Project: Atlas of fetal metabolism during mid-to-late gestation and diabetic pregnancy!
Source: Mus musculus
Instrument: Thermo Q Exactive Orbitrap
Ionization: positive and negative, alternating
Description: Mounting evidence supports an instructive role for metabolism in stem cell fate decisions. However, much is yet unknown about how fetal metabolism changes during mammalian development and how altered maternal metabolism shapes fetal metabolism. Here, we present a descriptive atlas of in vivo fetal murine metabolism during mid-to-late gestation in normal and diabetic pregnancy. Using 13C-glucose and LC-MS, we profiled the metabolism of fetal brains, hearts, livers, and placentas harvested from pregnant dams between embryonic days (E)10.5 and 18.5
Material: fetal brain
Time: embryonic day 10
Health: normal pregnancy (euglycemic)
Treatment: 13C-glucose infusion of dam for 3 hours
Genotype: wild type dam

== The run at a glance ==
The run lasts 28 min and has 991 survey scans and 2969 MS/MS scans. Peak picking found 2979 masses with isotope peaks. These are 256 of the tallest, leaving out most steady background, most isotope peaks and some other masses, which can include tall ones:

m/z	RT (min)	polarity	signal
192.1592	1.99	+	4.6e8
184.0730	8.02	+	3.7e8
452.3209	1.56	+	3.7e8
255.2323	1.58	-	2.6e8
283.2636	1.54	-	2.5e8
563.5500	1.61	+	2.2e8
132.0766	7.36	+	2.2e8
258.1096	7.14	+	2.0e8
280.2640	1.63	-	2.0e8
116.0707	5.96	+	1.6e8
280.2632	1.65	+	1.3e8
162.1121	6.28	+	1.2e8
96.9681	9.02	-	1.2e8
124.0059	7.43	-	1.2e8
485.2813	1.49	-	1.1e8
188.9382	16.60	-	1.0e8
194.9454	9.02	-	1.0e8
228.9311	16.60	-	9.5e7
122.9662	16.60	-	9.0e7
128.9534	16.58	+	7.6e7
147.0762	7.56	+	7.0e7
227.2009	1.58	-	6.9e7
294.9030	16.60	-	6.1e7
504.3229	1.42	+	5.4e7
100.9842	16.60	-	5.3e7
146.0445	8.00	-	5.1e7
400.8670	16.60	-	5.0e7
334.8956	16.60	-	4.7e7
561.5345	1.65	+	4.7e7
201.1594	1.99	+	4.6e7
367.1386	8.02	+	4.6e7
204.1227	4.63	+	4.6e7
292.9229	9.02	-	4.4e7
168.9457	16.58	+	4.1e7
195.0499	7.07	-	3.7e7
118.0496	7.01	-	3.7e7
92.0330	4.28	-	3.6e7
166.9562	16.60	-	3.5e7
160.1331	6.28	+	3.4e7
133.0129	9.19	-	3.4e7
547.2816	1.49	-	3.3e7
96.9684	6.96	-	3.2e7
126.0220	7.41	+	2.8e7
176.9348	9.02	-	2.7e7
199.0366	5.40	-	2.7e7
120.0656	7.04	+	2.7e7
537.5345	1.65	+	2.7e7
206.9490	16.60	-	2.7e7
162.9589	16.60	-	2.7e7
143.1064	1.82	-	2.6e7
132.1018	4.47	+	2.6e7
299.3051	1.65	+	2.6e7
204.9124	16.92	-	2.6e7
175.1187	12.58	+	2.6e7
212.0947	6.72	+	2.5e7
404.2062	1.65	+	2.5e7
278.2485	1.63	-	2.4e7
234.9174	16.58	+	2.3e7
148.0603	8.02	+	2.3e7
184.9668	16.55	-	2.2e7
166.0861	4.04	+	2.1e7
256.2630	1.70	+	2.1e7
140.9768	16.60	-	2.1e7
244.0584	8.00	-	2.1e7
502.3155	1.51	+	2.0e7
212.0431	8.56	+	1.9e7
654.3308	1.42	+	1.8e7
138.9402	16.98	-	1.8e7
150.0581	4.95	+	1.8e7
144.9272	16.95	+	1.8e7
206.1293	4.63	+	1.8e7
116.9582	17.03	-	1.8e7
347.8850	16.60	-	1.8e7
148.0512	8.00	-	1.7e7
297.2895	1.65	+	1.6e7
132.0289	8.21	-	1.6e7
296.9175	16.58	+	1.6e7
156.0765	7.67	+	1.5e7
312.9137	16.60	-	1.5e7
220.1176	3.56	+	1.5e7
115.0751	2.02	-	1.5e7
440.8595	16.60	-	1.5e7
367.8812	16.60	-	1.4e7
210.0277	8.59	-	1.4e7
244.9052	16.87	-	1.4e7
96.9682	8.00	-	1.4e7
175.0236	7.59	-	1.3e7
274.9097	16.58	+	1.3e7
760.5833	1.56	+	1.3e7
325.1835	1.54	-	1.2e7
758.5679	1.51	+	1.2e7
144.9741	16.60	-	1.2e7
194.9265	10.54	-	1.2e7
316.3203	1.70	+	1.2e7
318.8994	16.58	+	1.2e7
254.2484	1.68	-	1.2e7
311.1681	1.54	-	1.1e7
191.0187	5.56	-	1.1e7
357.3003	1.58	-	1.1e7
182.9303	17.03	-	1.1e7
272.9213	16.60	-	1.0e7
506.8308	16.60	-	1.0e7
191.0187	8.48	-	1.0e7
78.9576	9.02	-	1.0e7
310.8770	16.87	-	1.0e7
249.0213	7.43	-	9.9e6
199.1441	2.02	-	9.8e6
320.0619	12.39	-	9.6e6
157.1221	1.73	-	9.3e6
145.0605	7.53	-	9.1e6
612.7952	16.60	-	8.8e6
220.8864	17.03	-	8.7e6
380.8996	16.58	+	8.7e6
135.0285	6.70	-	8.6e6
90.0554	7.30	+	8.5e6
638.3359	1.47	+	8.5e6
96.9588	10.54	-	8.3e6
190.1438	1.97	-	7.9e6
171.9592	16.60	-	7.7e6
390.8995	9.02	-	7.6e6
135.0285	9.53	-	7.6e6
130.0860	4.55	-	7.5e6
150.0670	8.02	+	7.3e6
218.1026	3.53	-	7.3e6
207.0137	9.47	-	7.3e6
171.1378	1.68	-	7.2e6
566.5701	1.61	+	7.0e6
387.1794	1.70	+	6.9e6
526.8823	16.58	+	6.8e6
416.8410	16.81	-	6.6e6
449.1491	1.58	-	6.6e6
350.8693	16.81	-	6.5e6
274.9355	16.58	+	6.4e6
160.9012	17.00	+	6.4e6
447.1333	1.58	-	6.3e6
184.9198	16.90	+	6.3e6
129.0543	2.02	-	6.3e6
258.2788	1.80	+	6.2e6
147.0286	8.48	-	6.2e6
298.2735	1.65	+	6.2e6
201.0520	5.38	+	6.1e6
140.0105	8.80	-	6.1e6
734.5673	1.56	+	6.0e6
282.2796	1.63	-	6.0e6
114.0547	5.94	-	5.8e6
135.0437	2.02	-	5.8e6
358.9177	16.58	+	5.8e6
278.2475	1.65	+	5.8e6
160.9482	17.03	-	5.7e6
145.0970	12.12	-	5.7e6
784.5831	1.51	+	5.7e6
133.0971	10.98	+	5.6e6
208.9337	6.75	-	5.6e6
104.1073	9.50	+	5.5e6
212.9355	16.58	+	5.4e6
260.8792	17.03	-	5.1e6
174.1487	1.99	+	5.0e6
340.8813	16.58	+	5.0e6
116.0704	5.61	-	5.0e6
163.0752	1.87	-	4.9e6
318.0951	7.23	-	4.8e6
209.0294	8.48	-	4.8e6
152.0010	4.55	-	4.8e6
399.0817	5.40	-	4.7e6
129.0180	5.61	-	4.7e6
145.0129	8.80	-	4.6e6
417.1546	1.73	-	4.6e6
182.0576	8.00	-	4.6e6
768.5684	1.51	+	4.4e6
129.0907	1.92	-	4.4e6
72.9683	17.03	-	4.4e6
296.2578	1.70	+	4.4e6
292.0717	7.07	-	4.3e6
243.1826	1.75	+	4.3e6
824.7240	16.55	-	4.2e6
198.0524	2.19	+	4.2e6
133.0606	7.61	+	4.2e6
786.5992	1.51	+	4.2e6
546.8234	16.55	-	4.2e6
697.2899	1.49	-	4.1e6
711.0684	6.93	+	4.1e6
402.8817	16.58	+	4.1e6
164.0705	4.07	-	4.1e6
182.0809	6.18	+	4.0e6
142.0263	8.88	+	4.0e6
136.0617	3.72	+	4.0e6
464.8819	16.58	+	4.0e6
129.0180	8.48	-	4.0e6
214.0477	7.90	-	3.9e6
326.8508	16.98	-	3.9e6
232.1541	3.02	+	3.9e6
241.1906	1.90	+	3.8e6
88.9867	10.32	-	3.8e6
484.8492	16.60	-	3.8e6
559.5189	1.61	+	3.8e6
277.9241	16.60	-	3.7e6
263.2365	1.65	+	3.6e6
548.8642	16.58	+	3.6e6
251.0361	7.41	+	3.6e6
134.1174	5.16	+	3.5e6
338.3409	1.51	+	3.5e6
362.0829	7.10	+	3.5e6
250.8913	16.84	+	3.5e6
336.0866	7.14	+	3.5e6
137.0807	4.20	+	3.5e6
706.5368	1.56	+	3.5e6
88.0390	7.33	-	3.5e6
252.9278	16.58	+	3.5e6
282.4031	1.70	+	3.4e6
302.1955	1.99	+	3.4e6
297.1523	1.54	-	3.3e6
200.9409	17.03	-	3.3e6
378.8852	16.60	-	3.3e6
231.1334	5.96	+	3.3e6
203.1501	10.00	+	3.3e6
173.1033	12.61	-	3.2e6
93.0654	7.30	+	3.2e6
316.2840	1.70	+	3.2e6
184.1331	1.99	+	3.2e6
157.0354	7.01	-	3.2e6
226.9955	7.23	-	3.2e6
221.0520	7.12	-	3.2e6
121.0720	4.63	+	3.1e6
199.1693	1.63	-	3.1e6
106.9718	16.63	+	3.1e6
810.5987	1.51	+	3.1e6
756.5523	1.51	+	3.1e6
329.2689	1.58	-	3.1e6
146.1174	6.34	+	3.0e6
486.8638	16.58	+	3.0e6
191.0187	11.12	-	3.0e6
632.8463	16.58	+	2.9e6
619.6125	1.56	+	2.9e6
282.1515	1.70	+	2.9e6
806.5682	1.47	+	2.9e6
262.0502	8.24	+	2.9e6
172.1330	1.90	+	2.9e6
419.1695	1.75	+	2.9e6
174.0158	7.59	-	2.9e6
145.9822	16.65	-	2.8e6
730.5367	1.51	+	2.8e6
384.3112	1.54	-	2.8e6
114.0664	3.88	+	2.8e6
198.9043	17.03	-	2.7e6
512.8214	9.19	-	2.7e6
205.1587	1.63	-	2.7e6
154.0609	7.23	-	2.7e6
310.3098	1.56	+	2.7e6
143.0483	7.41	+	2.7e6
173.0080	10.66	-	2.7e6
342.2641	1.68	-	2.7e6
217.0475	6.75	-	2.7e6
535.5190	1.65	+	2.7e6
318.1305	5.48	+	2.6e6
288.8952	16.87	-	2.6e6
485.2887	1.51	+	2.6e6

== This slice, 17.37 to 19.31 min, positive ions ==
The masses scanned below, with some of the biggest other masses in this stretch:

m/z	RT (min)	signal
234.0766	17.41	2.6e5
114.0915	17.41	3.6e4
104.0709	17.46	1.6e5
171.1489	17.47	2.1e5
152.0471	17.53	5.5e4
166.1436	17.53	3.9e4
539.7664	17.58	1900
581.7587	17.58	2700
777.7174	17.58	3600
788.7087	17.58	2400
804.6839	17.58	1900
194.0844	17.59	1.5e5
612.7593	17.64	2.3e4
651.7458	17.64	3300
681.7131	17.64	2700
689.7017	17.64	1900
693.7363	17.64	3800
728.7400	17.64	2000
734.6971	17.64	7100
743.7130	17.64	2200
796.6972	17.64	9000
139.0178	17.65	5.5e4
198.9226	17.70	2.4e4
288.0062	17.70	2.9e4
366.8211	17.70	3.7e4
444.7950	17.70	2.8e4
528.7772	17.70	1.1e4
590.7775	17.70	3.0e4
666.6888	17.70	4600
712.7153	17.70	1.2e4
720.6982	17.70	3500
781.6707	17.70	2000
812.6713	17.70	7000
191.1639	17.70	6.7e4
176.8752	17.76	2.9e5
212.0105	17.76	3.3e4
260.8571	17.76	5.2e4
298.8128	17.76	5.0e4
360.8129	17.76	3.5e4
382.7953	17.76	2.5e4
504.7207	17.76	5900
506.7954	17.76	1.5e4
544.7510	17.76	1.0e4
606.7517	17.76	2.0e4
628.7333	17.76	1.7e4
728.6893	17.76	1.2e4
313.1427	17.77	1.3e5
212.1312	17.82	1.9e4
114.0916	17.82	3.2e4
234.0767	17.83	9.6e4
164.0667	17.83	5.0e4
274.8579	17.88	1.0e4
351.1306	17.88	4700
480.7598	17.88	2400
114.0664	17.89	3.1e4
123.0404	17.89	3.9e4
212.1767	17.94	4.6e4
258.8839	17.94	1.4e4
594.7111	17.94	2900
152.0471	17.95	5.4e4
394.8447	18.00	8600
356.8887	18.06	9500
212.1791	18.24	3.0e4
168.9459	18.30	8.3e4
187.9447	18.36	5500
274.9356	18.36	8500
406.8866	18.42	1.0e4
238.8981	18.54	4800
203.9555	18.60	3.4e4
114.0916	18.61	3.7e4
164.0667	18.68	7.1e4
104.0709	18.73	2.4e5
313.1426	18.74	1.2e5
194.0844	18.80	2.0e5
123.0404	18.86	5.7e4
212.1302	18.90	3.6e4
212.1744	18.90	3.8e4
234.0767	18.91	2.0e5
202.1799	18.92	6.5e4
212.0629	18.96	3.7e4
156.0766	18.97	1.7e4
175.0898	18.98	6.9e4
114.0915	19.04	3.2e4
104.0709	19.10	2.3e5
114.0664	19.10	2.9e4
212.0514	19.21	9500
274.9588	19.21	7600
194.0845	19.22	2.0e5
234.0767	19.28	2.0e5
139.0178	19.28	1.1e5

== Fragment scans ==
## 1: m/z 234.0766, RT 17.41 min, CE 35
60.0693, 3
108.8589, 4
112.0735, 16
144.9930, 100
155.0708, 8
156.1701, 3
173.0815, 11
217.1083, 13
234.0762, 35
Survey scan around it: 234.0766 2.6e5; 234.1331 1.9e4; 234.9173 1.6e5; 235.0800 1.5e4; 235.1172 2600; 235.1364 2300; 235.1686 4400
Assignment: Tentatively C[N+](C)(CCO)CCCS(=O)(=O)[O-] (C7H17NO4S, [M+Na]+). Class: Organic sulfonic acids and derivatives.
Peaks: 112.0735 C4H11NNaO+ loss of C3H6O3S; 144.9930 C3H6NaO3S+ loss of C4H11NO; 234.0762 C7H17NNaO4S+ (precursor)
Structure candidates for C7H17NO4S [M+Na]+, most likely first: C[N+](C)(CCO)CCCS(=O)(=O)[O-] (0.59); something else (0.41)

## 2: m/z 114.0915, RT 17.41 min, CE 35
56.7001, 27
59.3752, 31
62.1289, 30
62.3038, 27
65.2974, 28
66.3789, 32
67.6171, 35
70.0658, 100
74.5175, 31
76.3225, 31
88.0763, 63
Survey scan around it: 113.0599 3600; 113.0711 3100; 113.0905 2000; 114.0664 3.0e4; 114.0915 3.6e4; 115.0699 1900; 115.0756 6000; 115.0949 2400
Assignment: Likely formula C6H11NO ([M+H]+, ion C6H12NO+). Much of the strong signal is not assigned to this ion.

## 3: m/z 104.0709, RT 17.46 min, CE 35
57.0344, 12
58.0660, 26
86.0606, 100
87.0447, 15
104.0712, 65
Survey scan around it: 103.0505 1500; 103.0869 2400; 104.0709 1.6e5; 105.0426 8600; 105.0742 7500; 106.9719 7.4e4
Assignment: Tentatively 3-aminoisobutanoic acid, CC(CN)C(=O)O (C4H9NO2, [M+H]+).
Peaks: 57.0344 C3H5O+ loss of CH5NO; 58.0660 C3H8N+ loss of CH2O2; 86.0606 C4H8NO+ loss of H2O; 87.0447 C4H7O2+ loss of NH3; 104.0712 C4H10NO2+ (precursor)
Structure candidates for C4H9NO2 [M+H]+, most likely first: 3-aminoisobutanoic acid, CC(CN)C(=O)O (0.62); something else (0.38)

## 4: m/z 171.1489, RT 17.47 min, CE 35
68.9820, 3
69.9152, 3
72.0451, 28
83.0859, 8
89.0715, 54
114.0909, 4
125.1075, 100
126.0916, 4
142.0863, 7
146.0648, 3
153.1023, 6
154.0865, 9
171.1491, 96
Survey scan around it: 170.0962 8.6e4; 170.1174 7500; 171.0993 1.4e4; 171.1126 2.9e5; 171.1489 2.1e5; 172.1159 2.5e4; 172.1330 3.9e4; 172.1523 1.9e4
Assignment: Likely formula C9H18N2O ([M+H]+, ion C9H19N2O+). The spectrum may be mixed.
Peaks: 72.0451 C3H6NO+ loss of C6H13N; 83.0859 C6H11+ loss of C3H8N2O; 89.0715 C3H9N2O+ loss of C6H10; 114.0909 C6H12NO+ loss of C3H7N; 125.1075 C7H13N2+ loss of C2H6O; 126.0916 C7H12NO+ loss of C2H7N; 171.1491 C9H19N2O+ (precursor)

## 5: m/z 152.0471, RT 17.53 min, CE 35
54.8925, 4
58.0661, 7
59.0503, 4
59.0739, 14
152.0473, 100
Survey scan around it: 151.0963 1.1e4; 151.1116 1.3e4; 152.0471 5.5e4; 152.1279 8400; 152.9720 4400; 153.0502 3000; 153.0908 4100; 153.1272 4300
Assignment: Tentative composition C5H11ClNO2+.
Peaks: 58.0661 C3H8N+ loss of C2H3ClO2; 152.0473 C5H11ClNO2+ (precursor)
Structure candidates for C5H11ClNO2 [M]+, most likely first: C[N+](C)(C)CC(=O)OCl (in silico) (0.10); [carboxy(chloro)methyl]-trimethylazanium, C[N+](C)(C)C(Cl)C(=O)O (0.05); something else (0.85)

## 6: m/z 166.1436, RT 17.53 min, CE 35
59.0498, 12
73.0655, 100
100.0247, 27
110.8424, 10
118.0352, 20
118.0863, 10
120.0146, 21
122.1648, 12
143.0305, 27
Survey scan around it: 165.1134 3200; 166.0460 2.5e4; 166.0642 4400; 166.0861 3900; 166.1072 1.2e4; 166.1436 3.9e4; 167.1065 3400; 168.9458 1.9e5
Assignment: Likely formula C7H16O3 ([M+NH4]+, ion C7H20NO3+). Class: Organooxygen compounds. The spectrum may be mixed.
Peaks: 59.0498 C3H7O+; 73.0655 C4H9O+
Structure candidates for C7H16O3 [M+NH4]+, most likely first: 1-(1-methoxypropan-2-yloxy)propan-2-ol, COCC(C)OCC(C)O (0.20); something else (0.80)

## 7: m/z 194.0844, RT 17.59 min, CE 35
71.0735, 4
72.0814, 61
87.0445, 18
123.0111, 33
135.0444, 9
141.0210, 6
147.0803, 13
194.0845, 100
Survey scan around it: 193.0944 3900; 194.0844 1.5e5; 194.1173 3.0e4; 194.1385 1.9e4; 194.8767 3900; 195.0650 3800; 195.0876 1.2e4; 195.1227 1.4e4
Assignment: Likely formula C7H17NO4S ([M+H-H2O]+, ion C7H16NO3S+). A better scan would help confirm this.
Peaks: 72.0814 C4H10N+ loss of C3H6O3S; 87.0445 C4H7O2+ loss of C3H9NOS; 123.0111 C3H7O3S+ loss of C4H9N; 194.0845 C7H16NO3S+ (precursor)
Structure candidates for C7H17NO4S [M+H-H2O]+, most likely first: 3-[2-hydroxypropyl(methyl)amino]propane-1-sulfonic acid, CC(O)CN(C)CCCS(=O)(=O)O (0.32); something else (0.68)

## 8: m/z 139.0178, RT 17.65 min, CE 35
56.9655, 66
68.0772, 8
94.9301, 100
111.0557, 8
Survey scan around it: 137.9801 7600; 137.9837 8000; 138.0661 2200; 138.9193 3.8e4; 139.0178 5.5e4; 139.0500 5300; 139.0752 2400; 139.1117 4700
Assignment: Reads as inorganic or metal-containing ion. The spectrum may be mixed.

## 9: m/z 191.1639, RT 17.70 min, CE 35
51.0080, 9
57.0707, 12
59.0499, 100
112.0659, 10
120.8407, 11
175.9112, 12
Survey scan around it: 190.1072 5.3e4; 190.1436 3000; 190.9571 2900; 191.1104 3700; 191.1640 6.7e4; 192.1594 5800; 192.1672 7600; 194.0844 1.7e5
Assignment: Likely formula C10H22O3 ([M+H]+, ion C10H23O3+).
Peaks: 57.0707 C4H9+ loss of C6H14O3; 59.0499 C3H7O+ loss of C7H16O2
Structure candidates for C10H22O3 [M+H]+, most likely first: 3-(3-butoxypropoxy)propan-1-ol, CCCCOCCCOCCCO (in silico) (0.12); 3-[3-(2-methylpropoxy)propoxy]propan-1-ol, CC(C)COCCCOCCCO (0.04); 1-ethoxy-3-(3-ethoxypropoxy)propane, CCOCCCOCCCOCC (0.04); something else (0.80)

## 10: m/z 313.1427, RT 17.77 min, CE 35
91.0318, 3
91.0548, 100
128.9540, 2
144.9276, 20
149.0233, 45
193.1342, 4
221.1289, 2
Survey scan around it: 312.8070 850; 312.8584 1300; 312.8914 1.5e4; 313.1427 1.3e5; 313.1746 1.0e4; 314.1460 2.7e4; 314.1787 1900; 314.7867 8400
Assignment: Tentatively Benzyl butyl phthalate, CCCCOC(=O)c1ccccc1C(=O)OCc1ccccc1 or a related isomer (C19H20O4, [M+H]+). Class: Benzene and substituted derivatives. A better scan would help confirm this.
Peaks: 91.0548 C7H7+; 149.0233 C8H5O3+ loss of C11H16O

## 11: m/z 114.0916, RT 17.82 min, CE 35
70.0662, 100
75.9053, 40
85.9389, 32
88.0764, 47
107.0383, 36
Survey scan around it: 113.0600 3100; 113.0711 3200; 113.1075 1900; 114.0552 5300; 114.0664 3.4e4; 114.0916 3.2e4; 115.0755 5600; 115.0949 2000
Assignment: Tentative composition C6H12NO+. The spectrum may be mixed.
Peaks: 70.0662 C4H8N+ loss of C2H4O; 88.0764 C4H10NO+ loss of C2H2
Structure candidates for C6H11NO [M+H]+, most likely first: 2,4,5-trimethyl-2,5-dihydro-1,3-oxazole, CC1=NC(C)OC1C (0.26); something else (0.74)

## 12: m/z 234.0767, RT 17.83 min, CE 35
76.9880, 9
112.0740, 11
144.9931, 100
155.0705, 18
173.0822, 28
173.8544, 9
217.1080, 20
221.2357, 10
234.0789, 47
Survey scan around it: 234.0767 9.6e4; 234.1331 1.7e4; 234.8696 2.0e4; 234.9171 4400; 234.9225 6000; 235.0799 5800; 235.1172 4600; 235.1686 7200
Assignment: Tentatively C[N+](C)(CCO)CCCS(=O)(=O)[O-] (C7H17NO4S, [M+Na]+). Class: Organic sulfonic acids and derivatives.
Peaks: 112.0740 C4H11NNaO+ loss of C3H6O3S; 144.9931 C3H6NaO3S+ loss of C4H11NO; 234.0789 C7H17NNaO4S+ (precursor)
Structure candidates for C7H17NO4S [M+Na]+, most likely first: C[N+](C)(CCO)CCCS(=O)(=O)[O-] (0.58); something else (0.42)

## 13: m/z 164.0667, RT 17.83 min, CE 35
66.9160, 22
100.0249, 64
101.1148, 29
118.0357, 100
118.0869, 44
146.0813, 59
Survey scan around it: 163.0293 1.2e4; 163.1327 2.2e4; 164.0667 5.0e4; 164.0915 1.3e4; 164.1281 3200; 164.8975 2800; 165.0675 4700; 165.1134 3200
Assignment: Likely magnesium adduct ion: MgC6H10N3O+.

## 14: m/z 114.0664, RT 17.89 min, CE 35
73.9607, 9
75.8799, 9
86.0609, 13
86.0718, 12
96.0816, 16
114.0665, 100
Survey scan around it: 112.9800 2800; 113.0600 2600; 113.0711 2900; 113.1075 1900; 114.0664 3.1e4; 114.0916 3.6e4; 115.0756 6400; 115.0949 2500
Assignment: Composition C4H8N3O+; not identified further. A better scan would help confirm this. The spectrum may be mixed.

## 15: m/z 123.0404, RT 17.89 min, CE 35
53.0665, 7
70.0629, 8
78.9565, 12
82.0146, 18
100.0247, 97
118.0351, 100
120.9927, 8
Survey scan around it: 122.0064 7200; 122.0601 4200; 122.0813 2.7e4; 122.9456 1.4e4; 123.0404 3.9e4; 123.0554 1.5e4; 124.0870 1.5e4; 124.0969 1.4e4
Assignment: Likely magnesium adduct ion: MgC4H7N2O+.

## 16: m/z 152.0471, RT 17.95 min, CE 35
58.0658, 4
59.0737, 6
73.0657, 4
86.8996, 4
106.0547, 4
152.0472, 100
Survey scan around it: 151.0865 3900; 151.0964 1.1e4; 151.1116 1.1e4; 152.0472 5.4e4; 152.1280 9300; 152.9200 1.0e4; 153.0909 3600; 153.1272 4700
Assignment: Tentative composition C6H11KNO+. Another ion of the same compound would help confirm this.
Peaks: 58.0658 C3H8N+ loss of C3H3KO; 73.0657 C4H9O+ loss of C2H2KN; 152.0472 C6H11KNO+ (precursor)

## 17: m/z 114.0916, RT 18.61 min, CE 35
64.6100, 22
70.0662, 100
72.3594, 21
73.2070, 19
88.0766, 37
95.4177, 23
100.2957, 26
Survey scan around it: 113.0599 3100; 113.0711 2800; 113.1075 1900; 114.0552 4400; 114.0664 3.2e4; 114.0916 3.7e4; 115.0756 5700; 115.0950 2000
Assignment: Likely formula C6H11NO ([M+H]+, ion C6H12NO+). A better scan would help confirm this. The spectrum may be mixed.
Peaks: 70.0662 C4H8N+ loss of C2H4O; 88.0766 C4H10NO+ loss of C2H2

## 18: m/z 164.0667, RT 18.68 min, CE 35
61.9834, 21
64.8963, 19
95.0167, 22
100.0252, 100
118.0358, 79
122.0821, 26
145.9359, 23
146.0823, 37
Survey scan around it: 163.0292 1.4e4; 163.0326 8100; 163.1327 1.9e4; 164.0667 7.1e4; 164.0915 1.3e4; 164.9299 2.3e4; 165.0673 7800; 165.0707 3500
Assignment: Likely magnesium adduct ion: MgC6H10N3O+.

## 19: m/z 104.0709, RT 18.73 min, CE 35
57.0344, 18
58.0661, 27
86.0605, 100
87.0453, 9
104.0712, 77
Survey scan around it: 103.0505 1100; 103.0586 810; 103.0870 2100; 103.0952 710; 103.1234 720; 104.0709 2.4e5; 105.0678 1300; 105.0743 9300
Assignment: Tentatively 3-aminoisobutanoic acid, CC(CN)C(=O)O (C4H9NO2, [M+H]+).
Peaks: 57.0344 C3H5O+ loss of CH5NO; 58.0661 C3H8N+ loss of CH2O2; 86.0605 C4H8NO+ loss of H2O; 104.0712 C4H10NO2+ (precursor)
Structure candidates for C4H9NO2 [M+H]+, most likely first: 3-aminoisobutanoic acid, CC(CN)C(=O)O (0.62); something else (0.38)

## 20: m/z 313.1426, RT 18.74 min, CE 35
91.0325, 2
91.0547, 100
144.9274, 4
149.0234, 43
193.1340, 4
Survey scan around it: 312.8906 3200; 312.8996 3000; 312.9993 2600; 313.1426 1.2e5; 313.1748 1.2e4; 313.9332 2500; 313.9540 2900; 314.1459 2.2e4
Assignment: [M+H]+ of C19H20O4; probably Benzyl butyl phthalate, CCCCOC(=O)c1ccccc1C(=O)OCc1ccccc1 or a near isomer. Class: Benzene and substituted derivatives.
Peaks: 91.0547 C7H7+; 149.0234 C8H5O3+ loss of C11H16O

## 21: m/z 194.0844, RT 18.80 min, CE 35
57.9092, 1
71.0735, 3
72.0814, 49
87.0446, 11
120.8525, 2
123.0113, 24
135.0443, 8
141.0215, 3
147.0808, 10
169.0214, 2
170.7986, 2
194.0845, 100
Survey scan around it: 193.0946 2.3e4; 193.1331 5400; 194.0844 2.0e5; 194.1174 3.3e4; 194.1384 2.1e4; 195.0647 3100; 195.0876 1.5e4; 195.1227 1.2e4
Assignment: Tentative composition C7H16NO3S+.
Peaks: 72.0814 C4H10N+ loss of C3H6O3S; 87.0446 C4H7O2+ loss of C3H9NOS; 123.0113 C3H7O3S+ loss of C4H9N; 194.0845 C7H16NO3S+ (precursor)

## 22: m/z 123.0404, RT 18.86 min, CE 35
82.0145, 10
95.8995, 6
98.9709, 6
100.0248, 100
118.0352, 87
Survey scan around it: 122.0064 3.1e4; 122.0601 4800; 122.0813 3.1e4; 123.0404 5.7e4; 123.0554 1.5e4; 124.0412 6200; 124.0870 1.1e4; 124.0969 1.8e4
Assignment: Likely magnesium adduct ion: MgC4H7N2O+.

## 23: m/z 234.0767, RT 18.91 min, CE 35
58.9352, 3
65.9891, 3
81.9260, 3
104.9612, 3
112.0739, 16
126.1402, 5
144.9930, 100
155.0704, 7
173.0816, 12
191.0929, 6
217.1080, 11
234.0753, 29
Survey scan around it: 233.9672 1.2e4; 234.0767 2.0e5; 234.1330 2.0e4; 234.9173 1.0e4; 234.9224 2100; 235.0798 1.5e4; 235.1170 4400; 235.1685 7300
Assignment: Tentatively C[N+](C)(CCO)CCCS(=O)(=O)[O-] (C7H17NO4S, [M+Na]+). Class: Organic sulfonic acids and derivatives.
Peaks: 112.0739 C4H11NNaO+ loss of C3H6O3S; 144.9930 C3H6NaO3S+ loss of C4H11NO; 234.0753 C7H17NNaO4S+ (precursor)
Structure candidates for C7H17NO4S [M+Na]+, most likely first: C[N+](C)(CCO)CCCS(=O)(=O)[O-] (0.58); something else (0.42)

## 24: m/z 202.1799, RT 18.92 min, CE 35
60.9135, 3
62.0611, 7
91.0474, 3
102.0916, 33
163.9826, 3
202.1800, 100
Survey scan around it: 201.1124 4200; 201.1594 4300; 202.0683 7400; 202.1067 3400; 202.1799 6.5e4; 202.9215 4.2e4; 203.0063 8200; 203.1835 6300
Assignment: Likely 4-Hydroxy-1-(2-hydroxyethyl)-2,2,6,6-tetramethylpiperidine, CC1(C)CC(O)CC(C)(C)N1CCO (C11H23NO2, [M+H]+). The spectrum may be mixed.
Peaks: 62.0611 C2H8NO+ loss of C9H16O; 102.0916 C5H12NO+ loss of C6H12O; 202.1800 C11H24NO2+ (precursor)
Structure candidates for C11H23NO2 [M+H]+, most likely first: 4-Hydroxy-1-(2-hydroxyethyl)-2,2,6,6-tetramethylpiperidine, CC1(C)CC(O)CC(C)(C)N1CCO (0.77); something else (0.23)

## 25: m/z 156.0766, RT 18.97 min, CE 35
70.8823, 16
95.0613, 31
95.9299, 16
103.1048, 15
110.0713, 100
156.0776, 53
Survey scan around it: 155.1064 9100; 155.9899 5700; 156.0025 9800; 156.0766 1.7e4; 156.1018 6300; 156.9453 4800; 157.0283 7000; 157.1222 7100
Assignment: Likely formula C6H9N3O2 ([M+H]+, ion C6H10N3O2+). The spectrum may be mixed.
Peaks: 95.0613 C5H7N2+ loss of CH3NO2; 110.0713 C5H8N3+ loss of CH2O2; 156.0776 C6H10N3O2+ (precursor)
Structure candidates for C6H9N3O2 [M+H]+, most likely first: histidine, NC(Cc1c[nH]cn1)C(=O)O (0.36); 3-Imidazolyl-alanine, NC(Cc1ncc[nH]1)C(=O)O (0.05); Cc1ncc(N)n1CC(=O)O (in silico) (0.05); something else (0.54)

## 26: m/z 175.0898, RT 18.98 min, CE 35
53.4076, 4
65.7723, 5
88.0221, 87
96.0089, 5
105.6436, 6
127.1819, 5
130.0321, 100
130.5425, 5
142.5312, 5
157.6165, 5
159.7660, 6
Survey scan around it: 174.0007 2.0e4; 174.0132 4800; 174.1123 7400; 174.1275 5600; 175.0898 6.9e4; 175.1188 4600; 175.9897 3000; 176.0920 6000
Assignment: Likely formula C7H14N2OS ([M+H]+, ion C7H15N2OS+).
Peaks: 88.0221 C3H6NS+ loss of C4H9NO; 130.0321 C5H8NOS+ loss of C2H7N

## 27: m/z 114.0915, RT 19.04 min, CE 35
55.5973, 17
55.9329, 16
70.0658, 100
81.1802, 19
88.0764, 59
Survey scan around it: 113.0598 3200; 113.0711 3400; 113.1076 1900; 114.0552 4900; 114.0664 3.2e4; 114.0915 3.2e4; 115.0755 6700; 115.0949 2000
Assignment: Composition C6H12NO+; not identified further. The spectrum may be mixed.
Peaks: 70.0658 C4H8N+ loss of C2H4O; 88.0764 C4H10NO+ loss of C2H2
Structure candidates for C6H11NO [M+H]+, most likely first: 2,4,5-trimethyl-2,5-dihydro-1,3-oxazole, CC1=NC(C)OC1C (0.14); something else (0.86)

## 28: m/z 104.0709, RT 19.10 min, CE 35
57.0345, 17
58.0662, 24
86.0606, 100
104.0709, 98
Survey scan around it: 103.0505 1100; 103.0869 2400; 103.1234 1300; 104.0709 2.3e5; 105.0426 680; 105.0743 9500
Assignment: Tentatively 3-aminoisobutanoic acid, CC(CN)C(=O)O (C4H9NO2, [M+H]+).
Peaks: 57.0345 C3H5O+ loss of CH5NO; 58.0662 C3H8N+ loss of CH2O2; 86.0606 C4H8NO+ loss of H2O; 104.0709 C4H10NO2+ (precursor)
Structure candidates for C4H9NO2 [M+H]+, most likely first: 3-aminoisobutanoic acid, CC(CN)C(=O)O (0.62); something else (0.38)

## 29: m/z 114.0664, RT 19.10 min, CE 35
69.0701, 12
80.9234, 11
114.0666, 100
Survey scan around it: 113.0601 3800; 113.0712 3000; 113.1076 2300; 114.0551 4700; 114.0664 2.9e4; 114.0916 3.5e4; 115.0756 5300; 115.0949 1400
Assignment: Composition C4H8N3O+; not identified further. A better scan would help confirm this. The spectrum may be mixed.

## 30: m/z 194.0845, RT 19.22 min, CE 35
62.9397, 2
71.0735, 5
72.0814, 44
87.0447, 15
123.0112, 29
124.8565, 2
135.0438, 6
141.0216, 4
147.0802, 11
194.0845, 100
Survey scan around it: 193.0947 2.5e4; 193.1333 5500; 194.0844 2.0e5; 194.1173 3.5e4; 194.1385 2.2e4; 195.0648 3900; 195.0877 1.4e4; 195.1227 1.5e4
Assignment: Likely formula C7H17NO4S ([M+H-H2O]+, ion C7H16NO3S+). A better scan would help confirm this.
Peaks: 72.0814 C4H10N+ loss of C3H6O3S; 87.0447 C4H7O2+ loss of C3H9NOS; 123.0112 C3H7O3S+ loss of C4H9N; 194.0845 C7H16NO3S+ (precursor)
Structure candidates for C7H17NO4S [M+H-H2O]+, most likely first: 3-[2-hydroxypropyl(methyl)amino]propane-1-sulfonic acid, CC(O)CN(C)CCCS(=O)(=O)O (0.32); something else (0.68)

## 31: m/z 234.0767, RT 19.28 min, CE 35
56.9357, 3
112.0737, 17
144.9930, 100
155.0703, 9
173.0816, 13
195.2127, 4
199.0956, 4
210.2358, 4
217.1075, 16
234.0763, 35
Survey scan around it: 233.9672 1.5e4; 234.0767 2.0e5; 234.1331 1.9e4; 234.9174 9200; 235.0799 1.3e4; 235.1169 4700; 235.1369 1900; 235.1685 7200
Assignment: Tentatively C[N+](C)(CCO)CCCS(=O)(=O)[O-] (C7H17NO4S, [M+Na]+).
Peaks: 112.0737 C4H11NNaO+ loss of C3H6O3S; 144.9930 C3H6NaO3S+ loss of C4H11NO; 234.0763 C7H17NNaO4S+ (precursor)
Structure candidates for C7H17NO4S [M+Na]+, most likely first: C[N+](C)(CCO)CCCS(=O)(=O)[O-] (0.59); something else (0.41)

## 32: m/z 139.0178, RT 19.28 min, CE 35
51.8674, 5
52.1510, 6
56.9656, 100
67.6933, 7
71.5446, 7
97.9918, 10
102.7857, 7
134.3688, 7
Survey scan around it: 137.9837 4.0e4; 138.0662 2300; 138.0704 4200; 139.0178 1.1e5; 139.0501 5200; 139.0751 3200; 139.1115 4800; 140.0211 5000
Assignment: Likely calcium adduct ion: CaC4H7N2O+. A better scan would help confirm this.

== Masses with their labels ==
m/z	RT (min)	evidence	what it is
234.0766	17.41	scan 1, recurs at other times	tentatively C[N+](C)(CCO)CCCS(=O)(=O)[O-], C7H17NO4S [M+Na]+, usually a lab contaminant (perhaps background, or a peak's tail)
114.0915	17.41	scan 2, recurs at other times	probably C6H11NO [M+H]+ (the spectrum may be mixed) (perhaps background, or a peak's tail)
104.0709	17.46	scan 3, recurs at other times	tentatively 3-aminoisobutanoic acid, C4H9NO2 [M+H]+ (perhaps background, or a peak's tail)
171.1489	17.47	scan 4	probably C9H18N2O [M+H]+ (the spectrum may be mixed)
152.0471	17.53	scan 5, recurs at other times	tentatively C5H11ClNO2+ (perhaps background, or a peak's tail)
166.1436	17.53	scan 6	probably C7H16O3 [M+NH4]+ (the spectrum may be mixed)
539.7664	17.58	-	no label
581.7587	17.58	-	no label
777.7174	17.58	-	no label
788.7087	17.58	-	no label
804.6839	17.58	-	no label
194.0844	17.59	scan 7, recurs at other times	probably C7H17NO4S [M+H-H2O]+ (perhaps background, or a peak's tail)
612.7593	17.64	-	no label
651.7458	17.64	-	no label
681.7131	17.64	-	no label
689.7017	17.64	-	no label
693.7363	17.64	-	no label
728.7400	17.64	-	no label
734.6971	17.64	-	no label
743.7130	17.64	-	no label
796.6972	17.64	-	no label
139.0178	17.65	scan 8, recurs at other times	probably an inorganic or metal-containing ion (perhaps background, or a peak's tail)
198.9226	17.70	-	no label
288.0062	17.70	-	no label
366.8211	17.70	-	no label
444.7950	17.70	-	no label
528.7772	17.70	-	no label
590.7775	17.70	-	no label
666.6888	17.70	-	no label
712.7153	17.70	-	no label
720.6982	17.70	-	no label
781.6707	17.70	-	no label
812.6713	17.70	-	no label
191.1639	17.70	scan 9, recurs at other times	probably C10H22O3 [M+H]+ (perhaps background, or a peak's tail)
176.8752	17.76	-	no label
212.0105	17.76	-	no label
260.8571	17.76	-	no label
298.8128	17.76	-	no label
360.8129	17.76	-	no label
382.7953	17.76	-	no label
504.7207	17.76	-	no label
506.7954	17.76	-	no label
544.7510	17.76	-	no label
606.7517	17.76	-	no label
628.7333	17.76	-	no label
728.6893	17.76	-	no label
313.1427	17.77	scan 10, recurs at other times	tentatively Benzyl butyl phthalate or an isomer, C19H20O4 [M+H]+, usually a lab contaminant (perhaps background, or a peak's tail)
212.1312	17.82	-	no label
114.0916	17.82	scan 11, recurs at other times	tentatively C6H12NO+ (the spectrum may be mixed) (perhaps background, or a peak's tail)
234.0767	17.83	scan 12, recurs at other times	tentatively C[N+](C)(CCO)CCCS(=O)(=O)[O-], C7H17NO4S [M+Na]+, usually a lab contaminant (perhaps background, or a peak's tail)
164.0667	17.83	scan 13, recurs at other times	probably a magnesium adduct ion (perhaps background, or a peak's tail)
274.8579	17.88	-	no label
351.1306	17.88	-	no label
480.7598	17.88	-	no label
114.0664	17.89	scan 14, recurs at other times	probably C4H8N3O+ (the spectrum may be mixed) (perhaps background, or a peak's tail)
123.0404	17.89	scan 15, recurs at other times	probably a magnesium adduct ion (perhaps background, or a peak's tail)
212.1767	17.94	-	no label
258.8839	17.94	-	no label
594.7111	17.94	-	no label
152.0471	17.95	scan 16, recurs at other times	tentatively C6H11KNO+ (perhaps background, or a peak's tail)
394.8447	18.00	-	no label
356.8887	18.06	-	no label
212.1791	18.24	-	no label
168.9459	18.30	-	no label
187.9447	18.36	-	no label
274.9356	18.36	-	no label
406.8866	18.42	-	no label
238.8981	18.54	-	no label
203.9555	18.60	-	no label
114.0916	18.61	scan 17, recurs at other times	probably C6H11NO [M+H]+ (the spectrum may be mixed) (perhaps background, or a peak's tail)
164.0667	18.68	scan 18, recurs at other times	probably a magnesium adduct ion (perhaps background, or a peak's tail)
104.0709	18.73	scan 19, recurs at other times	tentatively 3-aminoisobutanoic acid, C4H9NO2 [M+H]+ (perhaps background, or a peak's tail)
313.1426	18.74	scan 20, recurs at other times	likely Benzyl butyl phthalate or an isomer, C19H20O4 [M+H]+, usually a lab contaminant (perhaps background, or a peak's tail)
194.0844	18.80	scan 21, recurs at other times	tentatively C7H16NO3S+ (perhaps background, or a peak's tail)
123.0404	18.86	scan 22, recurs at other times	probably a magnesium adduct ion (perhaps background, or a peak's tail)
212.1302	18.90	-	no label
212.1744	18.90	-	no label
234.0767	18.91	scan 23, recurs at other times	tentatively C[N+](C)(CCO)CCCS(=O)(=O)[O-], C7H17NO4S [M+Na]+, usually a lab contaminant (perhaps background, or a peak's tail)
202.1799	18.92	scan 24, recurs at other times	likely 4-Hydroxy-1-(2-hydroxyethyl)-2,2,6,6-tetramethylpiperidine, C11H23NO2 [M+H]+ (the spectrum may be mixed), usually a lab contaminant (perhaps background, or a peak's tail)
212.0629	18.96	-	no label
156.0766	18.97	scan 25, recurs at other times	probably C6H9N3O2 [M+H]+ (the spectrum may be mixed) (perhaps background, or a peak's tail)
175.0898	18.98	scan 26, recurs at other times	probably C7H14N2OS [M+H]+ (perhaps background, or a peak's tail)
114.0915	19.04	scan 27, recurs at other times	C6H12NO+ (the spectrum may be mixed) (perhaps background, or a peak's tail)
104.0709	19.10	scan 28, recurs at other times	tentatively 3-aminoisobutanoic acid, C4H9NO2 [M+H]+ (perhaps background, or a peak's tail)
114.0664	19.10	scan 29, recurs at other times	probably C4H8N3O+ (the spectrum may be mixed) (perhaps background, or a peak's tail)
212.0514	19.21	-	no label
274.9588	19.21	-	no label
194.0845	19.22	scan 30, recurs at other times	probably C7H17NO4S [M+H-H2O]+ (perhaps background, or a peak's tail)
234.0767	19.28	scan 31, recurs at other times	tentatively C[N+](C)(CCO)CCCS(=O)(=O)[O-], C7H17NO4S [M+Na]+, usually a lab contaminant (perhaps background, or a peak's tail)
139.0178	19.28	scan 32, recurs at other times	probably a calcium adduct ion (perhaps background, or a peak's tail)